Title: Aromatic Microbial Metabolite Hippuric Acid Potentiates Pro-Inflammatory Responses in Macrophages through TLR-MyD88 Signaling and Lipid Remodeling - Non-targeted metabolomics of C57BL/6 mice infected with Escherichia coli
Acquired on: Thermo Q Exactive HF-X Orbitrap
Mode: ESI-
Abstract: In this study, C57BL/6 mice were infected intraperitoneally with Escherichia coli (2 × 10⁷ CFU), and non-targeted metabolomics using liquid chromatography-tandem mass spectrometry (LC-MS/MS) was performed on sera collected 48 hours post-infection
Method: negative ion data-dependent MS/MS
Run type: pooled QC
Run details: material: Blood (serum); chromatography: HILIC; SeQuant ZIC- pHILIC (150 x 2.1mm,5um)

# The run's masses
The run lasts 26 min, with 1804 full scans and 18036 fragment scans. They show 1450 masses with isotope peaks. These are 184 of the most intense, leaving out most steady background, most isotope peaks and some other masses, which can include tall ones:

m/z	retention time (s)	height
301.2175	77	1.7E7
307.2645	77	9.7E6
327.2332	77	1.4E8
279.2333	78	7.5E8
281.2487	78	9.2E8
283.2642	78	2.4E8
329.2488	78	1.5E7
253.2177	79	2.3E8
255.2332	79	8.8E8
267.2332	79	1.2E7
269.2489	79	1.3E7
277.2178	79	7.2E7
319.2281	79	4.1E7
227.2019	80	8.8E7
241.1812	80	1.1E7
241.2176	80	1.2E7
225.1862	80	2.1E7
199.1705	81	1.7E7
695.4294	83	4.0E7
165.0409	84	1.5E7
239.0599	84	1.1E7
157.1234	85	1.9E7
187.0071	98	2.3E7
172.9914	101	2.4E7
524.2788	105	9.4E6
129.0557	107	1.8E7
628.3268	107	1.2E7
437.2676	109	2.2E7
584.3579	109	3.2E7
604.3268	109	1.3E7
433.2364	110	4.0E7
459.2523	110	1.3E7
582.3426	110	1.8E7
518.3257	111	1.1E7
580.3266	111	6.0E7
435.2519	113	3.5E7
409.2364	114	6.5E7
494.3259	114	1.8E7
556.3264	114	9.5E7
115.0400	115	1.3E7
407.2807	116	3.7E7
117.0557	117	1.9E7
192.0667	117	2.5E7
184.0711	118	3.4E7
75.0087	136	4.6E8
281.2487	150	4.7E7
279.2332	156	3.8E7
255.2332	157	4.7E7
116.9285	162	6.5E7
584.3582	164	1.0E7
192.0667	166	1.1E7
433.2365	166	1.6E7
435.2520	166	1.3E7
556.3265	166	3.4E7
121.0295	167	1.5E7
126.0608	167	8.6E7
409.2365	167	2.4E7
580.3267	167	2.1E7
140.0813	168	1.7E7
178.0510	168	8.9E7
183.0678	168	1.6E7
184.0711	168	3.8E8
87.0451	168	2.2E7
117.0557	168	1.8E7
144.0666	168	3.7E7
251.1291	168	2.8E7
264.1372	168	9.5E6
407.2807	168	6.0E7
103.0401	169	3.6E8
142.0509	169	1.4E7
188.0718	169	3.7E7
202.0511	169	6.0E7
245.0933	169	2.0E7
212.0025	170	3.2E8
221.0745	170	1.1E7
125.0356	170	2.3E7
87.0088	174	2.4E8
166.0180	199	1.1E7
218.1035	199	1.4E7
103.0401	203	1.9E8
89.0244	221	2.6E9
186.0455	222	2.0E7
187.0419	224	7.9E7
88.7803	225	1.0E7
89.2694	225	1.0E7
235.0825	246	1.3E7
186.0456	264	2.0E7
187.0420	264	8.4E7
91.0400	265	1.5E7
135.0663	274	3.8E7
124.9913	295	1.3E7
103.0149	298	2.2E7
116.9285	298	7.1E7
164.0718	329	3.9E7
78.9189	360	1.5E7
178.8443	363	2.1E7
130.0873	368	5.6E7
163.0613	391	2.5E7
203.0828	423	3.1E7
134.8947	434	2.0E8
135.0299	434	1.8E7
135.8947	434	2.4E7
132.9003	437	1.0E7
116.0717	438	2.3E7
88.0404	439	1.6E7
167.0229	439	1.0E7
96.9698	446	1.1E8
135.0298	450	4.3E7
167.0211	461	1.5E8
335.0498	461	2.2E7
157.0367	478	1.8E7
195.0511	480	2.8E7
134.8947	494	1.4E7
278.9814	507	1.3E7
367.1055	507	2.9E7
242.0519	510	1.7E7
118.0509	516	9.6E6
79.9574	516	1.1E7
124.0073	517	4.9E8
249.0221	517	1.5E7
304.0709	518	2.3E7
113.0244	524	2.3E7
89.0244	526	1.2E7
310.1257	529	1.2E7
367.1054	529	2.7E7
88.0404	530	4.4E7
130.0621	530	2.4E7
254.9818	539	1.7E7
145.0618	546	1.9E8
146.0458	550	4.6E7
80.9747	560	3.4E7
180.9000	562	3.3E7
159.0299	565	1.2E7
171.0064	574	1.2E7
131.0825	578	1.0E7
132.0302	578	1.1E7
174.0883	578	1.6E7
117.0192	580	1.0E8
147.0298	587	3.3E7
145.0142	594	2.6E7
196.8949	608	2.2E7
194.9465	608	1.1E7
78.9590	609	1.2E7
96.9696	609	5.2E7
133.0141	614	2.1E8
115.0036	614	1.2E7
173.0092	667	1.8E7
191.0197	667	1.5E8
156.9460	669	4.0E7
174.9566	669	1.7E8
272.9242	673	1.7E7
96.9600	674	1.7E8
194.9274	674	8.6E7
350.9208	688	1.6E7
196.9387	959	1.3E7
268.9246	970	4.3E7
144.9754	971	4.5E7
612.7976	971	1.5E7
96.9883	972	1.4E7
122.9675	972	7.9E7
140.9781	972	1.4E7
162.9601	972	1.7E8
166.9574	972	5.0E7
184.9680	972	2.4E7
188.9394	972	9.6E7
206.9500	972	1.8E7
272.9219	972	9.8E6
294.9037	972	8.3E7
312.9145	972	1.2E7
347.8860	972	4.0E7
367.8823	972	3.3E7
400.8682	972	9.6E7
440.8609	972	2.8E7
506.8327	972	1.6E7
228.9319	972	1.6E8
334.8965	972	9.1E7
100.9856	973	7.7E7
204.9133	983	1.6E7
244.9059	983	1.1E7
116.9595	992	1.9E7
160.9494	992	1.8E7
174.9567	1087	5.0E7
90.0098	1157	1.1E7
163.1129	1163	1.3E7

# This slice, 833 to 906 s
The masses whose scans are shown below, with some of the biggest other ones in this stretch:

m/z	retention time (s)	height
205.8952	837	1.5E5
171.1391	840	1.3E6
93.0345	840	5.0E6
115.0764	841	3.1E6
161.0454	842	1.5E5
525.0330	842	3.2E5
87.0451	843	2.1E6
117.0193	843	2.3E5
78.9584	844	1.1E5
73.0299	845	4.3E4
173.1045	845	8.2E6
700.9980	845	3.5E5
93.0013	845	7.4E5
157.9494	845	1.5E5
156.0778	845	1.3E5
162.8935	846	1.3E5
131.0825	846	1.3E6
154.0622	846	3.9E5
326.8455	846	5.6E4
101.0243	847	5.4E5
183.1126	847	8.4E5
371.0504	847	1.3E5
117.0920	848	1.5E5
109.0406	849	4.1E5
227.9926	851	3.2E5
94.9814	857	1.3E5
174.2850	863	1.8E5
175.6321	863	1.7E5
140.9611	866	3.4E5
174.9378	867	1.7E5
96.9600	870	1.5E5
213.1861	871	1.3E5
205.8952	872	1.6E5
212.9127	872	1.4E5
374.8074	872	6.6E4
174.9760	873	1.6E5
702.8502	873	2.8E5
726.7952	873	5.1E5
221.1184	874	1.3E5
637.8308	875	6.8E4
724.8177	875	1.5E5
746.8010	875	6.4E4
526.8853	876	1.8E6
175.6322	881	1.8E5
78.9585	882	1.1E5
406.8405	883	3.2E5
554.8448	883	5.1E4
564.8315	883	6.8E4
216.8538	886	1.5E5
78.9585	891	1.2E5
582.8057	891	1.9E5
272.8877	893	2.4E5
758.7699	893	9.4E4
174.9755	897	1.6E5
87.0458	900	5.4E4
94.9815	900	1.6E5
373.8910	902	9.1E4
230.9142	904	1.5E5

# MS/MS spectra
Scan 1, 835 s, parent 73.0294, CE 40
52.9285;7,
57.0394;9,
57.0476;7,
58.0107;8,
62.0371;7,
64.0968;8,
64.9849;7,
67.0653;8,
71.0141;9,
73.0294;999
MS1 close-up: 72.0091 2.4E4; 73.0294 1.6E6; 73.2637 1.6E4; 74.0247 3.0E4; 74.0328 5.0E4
Tentative composition C3H5O2-.

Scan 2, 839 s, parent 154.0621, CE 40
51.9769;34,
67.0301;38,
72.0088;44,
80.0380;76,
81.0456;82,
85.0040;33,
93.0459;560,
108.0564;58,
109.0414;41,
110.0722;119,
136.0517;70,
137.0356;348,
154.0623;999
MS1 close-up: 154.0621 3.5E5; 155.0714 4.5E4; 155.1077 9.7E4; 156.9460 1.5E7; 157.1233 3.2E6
Level 2: histidine | C6H9N3O2 | [M-H]- | NC(Cc1cnc[nH]1)C(=O)O. (Organic acids and derivatives > Carboxylic acids and derivatives).
Peak assignments:
- 67.0301 C3H3N2-
- 72.0088 C2H2NO2-
- 80.0380 C4H4N2-•
- 81.0456 C4H5N2- from *Cc1cnc[nH]1
- 93.0459 C5H5N2-
- 108.0564 C5H6N3-
- 109.0414 C5H5N2O-
- 110.0722 C5H8N3-
- 136.0517 C6H6N3O-
- 137.0356 C6H5N2O2-
- 154.0623 C6H8N3O2- (precursor)

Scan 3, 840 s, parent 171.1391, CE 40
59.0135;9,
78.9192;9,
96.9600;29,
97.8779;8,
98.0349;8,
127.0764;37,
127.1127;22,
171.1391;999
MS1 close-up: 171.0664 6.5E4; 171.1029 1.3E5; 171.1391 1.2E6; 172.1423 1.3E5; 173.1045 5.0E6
Ion C10H19O2-, likely [M-H]- of C10H20O2; structure open. Confidence 0.96.
Peak assignments:
- 59.0135 C2H3O2-
- 127.0764 C7H11O2-
- 127.1127 C8H15O-
- 171.1391 C10H19O2- (precursor)

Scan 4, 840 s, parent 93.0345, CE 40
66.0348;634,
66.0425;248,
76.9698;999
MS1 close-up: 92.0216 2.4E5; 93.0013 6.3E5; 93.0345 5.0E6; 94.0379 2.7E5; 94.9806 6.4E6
Tentative composition C6H5O-. Possibly formed in the source. Some main peaks are unassigned, so the spectrum may be mixed.

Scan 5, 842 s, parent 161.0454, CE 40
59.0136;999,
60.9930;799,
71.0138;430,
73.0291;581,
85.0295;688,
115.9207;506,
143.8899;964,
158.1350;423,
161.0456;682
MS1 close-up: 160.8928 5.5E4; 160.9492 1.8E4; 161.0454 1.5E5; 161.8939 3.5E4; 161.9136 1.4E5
The ion is C6H9O5-. Confidence 0.99.
Peak assignments:
- 59.0136 C2H3O2-
- 60.9930 CHO3-
- 71.0138 C3H3O2-
- 73.0291 C3H5O2-
- 85.0295 C4H5O2-
- 161.0456 C6H9O5- (precursor)

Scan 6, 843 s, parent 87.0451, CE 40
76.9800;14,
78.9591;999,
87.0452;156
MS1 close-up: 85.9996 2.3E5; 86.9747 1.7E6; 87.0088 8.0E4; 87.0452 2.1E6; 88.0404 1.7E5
Tentative composition C4H7O2-. Some main peaks are unassigned, so the spectrum may be mixed.

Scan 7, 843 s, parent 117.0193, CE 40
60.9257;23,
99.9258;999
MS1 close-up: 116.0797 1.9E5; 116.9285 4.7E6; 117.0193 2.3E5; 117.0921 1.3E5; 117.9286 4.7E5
Tentative composition C4H5O4-. A better scan would help confirm this. The spectrum may be mixed.

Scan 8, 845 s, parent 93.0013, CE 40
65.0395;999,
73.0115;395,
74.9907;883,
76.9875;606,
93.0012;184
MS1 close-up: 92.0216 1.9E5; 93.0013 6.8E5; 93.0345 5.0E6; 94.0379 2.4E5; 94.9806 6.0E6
Tentative composition C2H5O2S-. Another ion of the same compound would help confirm this. The spectrum may be mixed.

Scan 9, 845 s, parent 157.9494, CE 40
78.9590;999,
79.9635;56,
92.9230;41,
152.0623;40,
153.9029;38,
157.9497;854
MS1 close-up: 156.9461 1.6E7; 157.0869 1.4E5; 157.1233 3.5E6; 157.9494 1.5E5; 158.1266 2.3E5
Reads as inorganic or metal-containing ion. Confidence 0.65. The spectrum may be mixed.

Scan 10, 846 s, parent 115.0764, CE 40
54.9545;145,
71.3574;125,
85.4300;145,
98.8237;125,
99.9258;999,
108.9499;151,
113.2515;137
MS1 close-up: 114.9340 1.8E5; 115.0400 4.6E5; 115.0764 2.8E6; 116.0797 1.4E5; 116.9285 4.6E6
Tentative composition C6H11O2-. Some main peaks are unassigned, so the spectrum may be mixed.

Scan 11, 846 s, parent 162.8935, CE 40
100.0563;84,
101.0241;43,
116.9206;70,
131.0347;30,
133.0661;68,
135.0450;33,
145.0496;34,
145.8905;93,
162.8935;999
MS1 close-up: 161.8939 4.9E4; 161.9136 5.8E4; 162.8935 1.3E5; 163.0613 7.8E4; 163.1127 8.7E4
Reads as inorganic or metal-containing ion. A better scan would help confirm this. Confidence 0.78. The spectrum may be mixed.

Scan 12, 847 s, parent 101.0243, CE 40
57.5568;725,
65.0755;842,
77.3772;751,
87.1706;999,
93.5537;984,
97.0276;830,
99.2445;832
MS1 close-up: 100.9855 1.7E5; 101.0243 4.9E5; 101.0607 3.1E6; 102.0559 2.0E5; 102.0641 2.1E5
Tentative composition C4H5O3-. A better scan would help confirm this. The spectrum may be mixed.

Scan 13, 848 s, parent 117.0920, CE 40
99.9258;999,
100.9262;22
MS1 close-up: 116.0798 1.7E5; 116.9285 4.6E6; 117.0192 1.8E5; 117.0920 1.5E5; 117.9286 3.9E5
Tentative composition C6H13O2-. The spectrum may be mixed.

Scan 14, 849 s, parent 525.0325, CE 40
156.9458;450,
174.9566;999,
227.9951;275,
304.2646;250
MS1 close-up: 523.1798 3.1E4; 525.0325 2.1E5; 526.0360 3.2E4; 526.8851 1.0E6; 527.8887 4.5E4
Reads as inorganic or metal-containing ion. Confidence 0.65.

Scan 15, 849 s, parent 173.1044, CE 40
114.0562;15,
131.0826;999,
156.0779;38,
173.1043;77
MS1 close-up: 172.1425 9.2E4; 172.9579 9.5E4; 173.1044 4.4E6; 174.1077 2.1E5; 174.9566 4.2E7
C6H14N4O2, seen as [M-H]-; assigned to Arginine, NC(N)=NCCCC(N)C(=O)O. Confidence 0.92. Class: Carboxylic acids and derivatives.
Peak assignments:
- 131.0826 C5H11N2O2-
- 173.1043 C6H13N4O2- (precursor)
Chance of each structure for C6H14N4O2 [M-H]-:
- Arginine, NC(N)=NCCCC(N)C(=O)O, p=0.92
- other, p=0.08

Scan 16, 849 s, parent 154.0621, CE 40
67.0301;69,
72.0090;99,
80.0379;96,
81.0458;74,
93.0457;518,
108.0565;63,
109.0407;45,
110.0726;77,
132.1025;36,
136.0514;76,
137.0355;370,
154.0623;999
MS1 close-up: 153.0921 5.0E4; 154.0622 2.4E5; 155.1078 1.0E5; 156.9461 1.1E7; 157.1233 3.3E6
Neutral formula C6H9N3O2 ([M-H]-); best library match histidine, SMILES NC(Cc1cnc[nH]1)C(=O)O. Belongs to Organic acids and derivatives / Carboxylic acids and derivatives.
Peak assignments:
- 67.0301 C3H3N2-
- 72.0090 C2H2NO2-
- 80.0379 C4H4N2-•
- 81.0458 C4H5N2- from *Cc1cnc[nH]1
- 93.0457 C5H5N2-
- 108.0565 C5H6N3-
- 109.0407 C5H5N2O-
- 110.0726 C5H8N3-
- 136.0514 C6H6N3O-
- 137.0355 C6H5N2O2-
- 154.0623 C6H8N3O2- (precursor)

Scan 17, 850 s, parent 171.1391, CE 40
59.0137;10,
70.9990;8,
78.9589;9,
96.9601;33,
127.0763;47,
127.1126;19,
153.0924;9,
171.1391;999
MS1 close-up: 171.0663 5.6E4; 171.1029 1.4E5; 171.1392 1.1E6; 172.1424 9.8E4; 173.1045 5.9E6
Ion C10H19O2-, likely [M-H]- of C10H20O2; structure open. Confidence 0.98.
Peak assignments:
- 59.0137 C2H3O2-
- 127.0763 C7H11O2-
- 127.1126 C8H15O-
- 171.1391 C10H19O2- (precursor)

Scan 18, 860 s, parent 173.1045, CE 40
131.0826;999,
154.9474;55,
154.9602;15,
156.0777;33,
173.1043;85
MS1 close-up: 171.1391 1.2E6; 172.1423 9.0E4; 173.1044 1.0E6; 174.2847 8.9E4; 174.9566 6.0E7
C6H14N4O2, seen as [M-H]-; assigned to Arginine, NC(N)=NCCCC(N)C(=O)O. Confidence 0.92. Class: Carboxylic acids and derivatives.
Peak assignments:
- 131.0826 C5H11N2O2-
- 173.1043 C6H13N4O2- (precursor)
Chance of each structure for C6H14N4O2 [M-H]-:
- Arginine, NC(N)=NCCCC(N)C(=O)O, p=0.92
- other, p=0.08

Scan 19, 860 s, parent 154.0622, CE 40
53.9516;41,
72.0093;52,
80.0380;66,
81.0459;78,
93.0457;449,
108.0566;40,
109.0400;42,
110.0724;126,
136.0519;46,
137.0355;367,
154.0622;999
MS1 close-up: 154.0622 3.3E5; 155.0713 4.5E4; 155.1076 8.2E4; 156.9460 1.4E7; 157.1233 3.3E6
histidine, C6H9N3O2, [M-H]-, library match (level 2). SMILES NC(Cc1cnc[nH]1)C(=O)O. Class: Organic acids and derivatives > Carboxylic acids and derivatives.
Peak assignments:
- 72.0093 C2H2NO2-
- 80.0380 C4H4N2-•
- 81.0459 C4H5N2- from *Cc1cnc[nH]1
- 93.0457 C5H5N2-
- 108.0566 C5H6N3-
- 109.0400 C5H5N2O-
- 110.0724 C5H8N3-
- 136.0519 C6H6N3O-
- 137.0355 C6H5N2O2-
- 154.0622 C6H8N3O2- (precursor)

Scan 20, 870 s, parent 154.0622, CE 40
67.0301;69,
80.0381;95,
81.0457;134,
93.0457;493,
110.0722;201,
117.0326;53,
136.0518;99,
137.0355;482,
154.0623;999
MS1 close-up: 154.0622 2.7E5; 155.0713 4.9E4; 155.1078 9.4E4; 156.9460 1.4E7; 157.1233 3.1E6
Neutral formula C6H9N3O2 ([M-H]-); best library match histidine, SMILES NC(Cc1cnc[nH]1)C(=O)O. Belongs to Organic acids and derivatives / Carboxylic acids and derivatives.
Peak assignments:
- 80.0381 C4H4N2-•
- 81.0457 C4H5N2- from *Cc1cnc[nH]1
- 93.0457 C5H5N2-
- 110.0722 C5H8N3-
- 136.0518 C6H6N3O-
- 137.0355 C6H5N2O2-
- 154.0623 C6H8N3O2- (precursor)

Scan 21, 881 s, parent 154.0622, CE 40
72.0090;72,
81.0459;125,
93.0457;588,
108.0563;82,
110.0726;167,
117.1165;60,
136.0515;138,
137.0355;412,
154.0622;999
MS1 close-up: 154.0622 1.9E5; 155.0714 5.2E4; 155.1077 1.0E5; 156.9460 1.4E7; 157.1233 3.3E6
histidine, C6H9N3O2, [M-H]-, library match (level 2). SMILES NC(Cc1cnc[nH]1)C(=O)O.
Peak assignments:
- 72.0090 C2H2NO2-
- 81.0459 C4H5N2- from *Cc1cnc[nH]1
- 93.0457 C5H5N2-
- 108.0563 C5H6N3-
- 110.0726 C5H8N3-
- 136.0515 C6H6N3O-
- 137.0355 C6H5N2O2-
- 154.0622 C6H8N3O2- (precursor)

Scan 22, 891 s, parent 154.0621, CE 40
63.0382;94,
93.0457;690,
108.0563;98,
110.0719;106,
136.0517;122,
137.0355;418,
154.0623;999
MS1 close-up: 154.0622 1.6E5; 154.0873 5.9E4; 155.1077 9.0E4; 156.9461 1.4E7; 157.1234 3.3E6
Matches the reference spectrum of histidine. Formula C6H9N3O2, ion [M-H]-, structure O=C(O)C(N)Cc1cnc[nH]1. Class: Carboxylic acids and derivatives.
Peak assignments:
- 93.0457 C5H5N2-
- 108.0563 C5H6N3-
- 110.0719 C5H8N3-
- 136.0517 C6H6N3O-
- 137.0355 C6H5N2O2-
- 154.0623 C6H8N3O2- (precursor)

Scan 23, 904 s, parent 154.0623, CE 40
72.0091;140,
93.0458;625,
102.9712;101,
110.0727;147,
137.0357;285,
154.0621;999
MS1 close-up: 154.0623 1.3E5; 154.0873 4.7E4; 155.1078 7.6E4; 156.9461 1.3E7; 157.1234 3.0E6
The ion is C6H8N3O2-. Confidence 1.00. Class: Carboxylic acids and derivatives.
Peak assignments:
- 72.0091 C2H2NO2-
- 93.0458 C5H5N2-
- 110.0727 C5H8N3-
- 137.0357 C6H5N2O2-
- 154.0621 C6H8N3O2- (precursor)

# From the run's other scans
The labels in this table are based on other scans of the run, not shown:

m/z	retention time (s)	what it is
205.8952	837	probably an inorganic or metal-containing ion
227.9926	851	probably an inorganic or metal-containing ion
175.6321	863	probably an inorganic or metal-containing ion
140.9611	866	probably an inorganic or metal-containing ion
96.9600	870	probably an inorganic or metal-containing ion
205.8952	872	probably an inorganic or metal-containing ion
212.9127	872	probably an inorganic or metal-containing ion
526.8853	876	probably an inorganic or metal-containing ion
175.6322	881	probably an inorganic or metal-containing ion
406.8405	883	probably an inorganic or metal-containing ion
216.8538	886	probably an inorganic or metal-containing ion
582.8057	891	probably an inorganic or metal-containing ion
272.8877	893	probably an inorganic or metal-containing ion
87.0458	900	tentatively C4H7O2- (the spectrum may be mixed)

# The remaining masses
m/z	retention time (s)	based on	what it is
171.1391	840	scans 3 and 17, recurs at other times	probably C10H20O2 [M-H]- (perhaps background, or a peak's tail)
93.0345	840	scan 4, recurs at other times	tentatively C6H5O- (the spectrum may be mixed) (perhaps background, or a peak's tail)
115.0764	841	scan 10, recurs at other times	tentatively C6H11O2- (the spectrum may be mixed) (perhaps background, or a peak's tail)
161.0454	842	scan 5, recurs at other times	C6H9O5- (perhaps background, or a peak's tail)
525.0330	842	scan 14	probably an inorganic or metal-containing ion
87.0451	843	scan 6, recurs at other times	tentatively C4H7O2- (the spectrum may be mixed) (perhaps background, or a peak's tail)
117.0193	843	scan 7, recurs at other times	tentatively C4H5O4- (the spectrum may be mixed) (perhaps background, or a peak's tail)
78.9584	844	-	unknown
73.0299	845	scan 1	tentatively C3H5O2-
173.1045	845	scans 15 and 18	Arginine, C6H14N4O2 [M-H]-
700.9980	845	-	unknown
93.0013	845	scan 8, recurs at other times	tentatively C2H5O2S- (the spectrum may be mixed) (perhaps background, or a peak's tail)
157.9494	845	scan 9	probably an inorganic or metal-containing ion
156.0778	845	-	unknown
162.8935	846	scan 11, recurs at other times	probably an inorganic or metal-containing ion (perhaps background, or a peak's tail)
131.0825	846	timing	probably an in-source fragment of the molecule that gives 173.1045 (Arginine)
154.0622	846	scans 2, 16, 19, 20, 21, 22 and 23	putatively histidine, C6H9N3O2 [M-H]-
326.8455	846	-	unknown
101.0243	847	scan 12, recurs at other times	tentatively C4H5O3- (the spectrum may be mixed) (perhaps background, or a peak's tail)
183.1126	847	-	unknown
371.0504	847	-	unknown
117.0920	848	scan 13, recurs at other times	tentatively C6H13O2- (the spectrum may be mixed) (perhaps background, or a peak's tail)
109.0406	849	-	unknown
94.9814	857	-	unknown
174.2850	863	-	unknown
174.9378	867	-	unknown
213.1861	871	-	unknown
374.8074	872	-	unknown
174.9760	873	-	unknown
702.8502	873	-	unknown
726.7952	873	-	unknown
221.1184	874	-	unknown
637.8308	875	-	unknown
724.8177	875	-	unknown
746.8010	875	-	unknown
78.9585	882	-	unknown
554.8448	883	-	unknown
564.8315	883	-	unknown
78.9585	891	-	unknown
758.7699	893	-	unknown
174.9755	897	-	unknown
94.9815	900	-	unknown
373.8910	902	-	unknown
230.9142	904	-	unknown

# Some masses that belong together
- At 845 s, 2 masses probably come from one molecule, Arginine (C6H14N4O2): 173.1045 [M-H]- and 131.0825 fragment.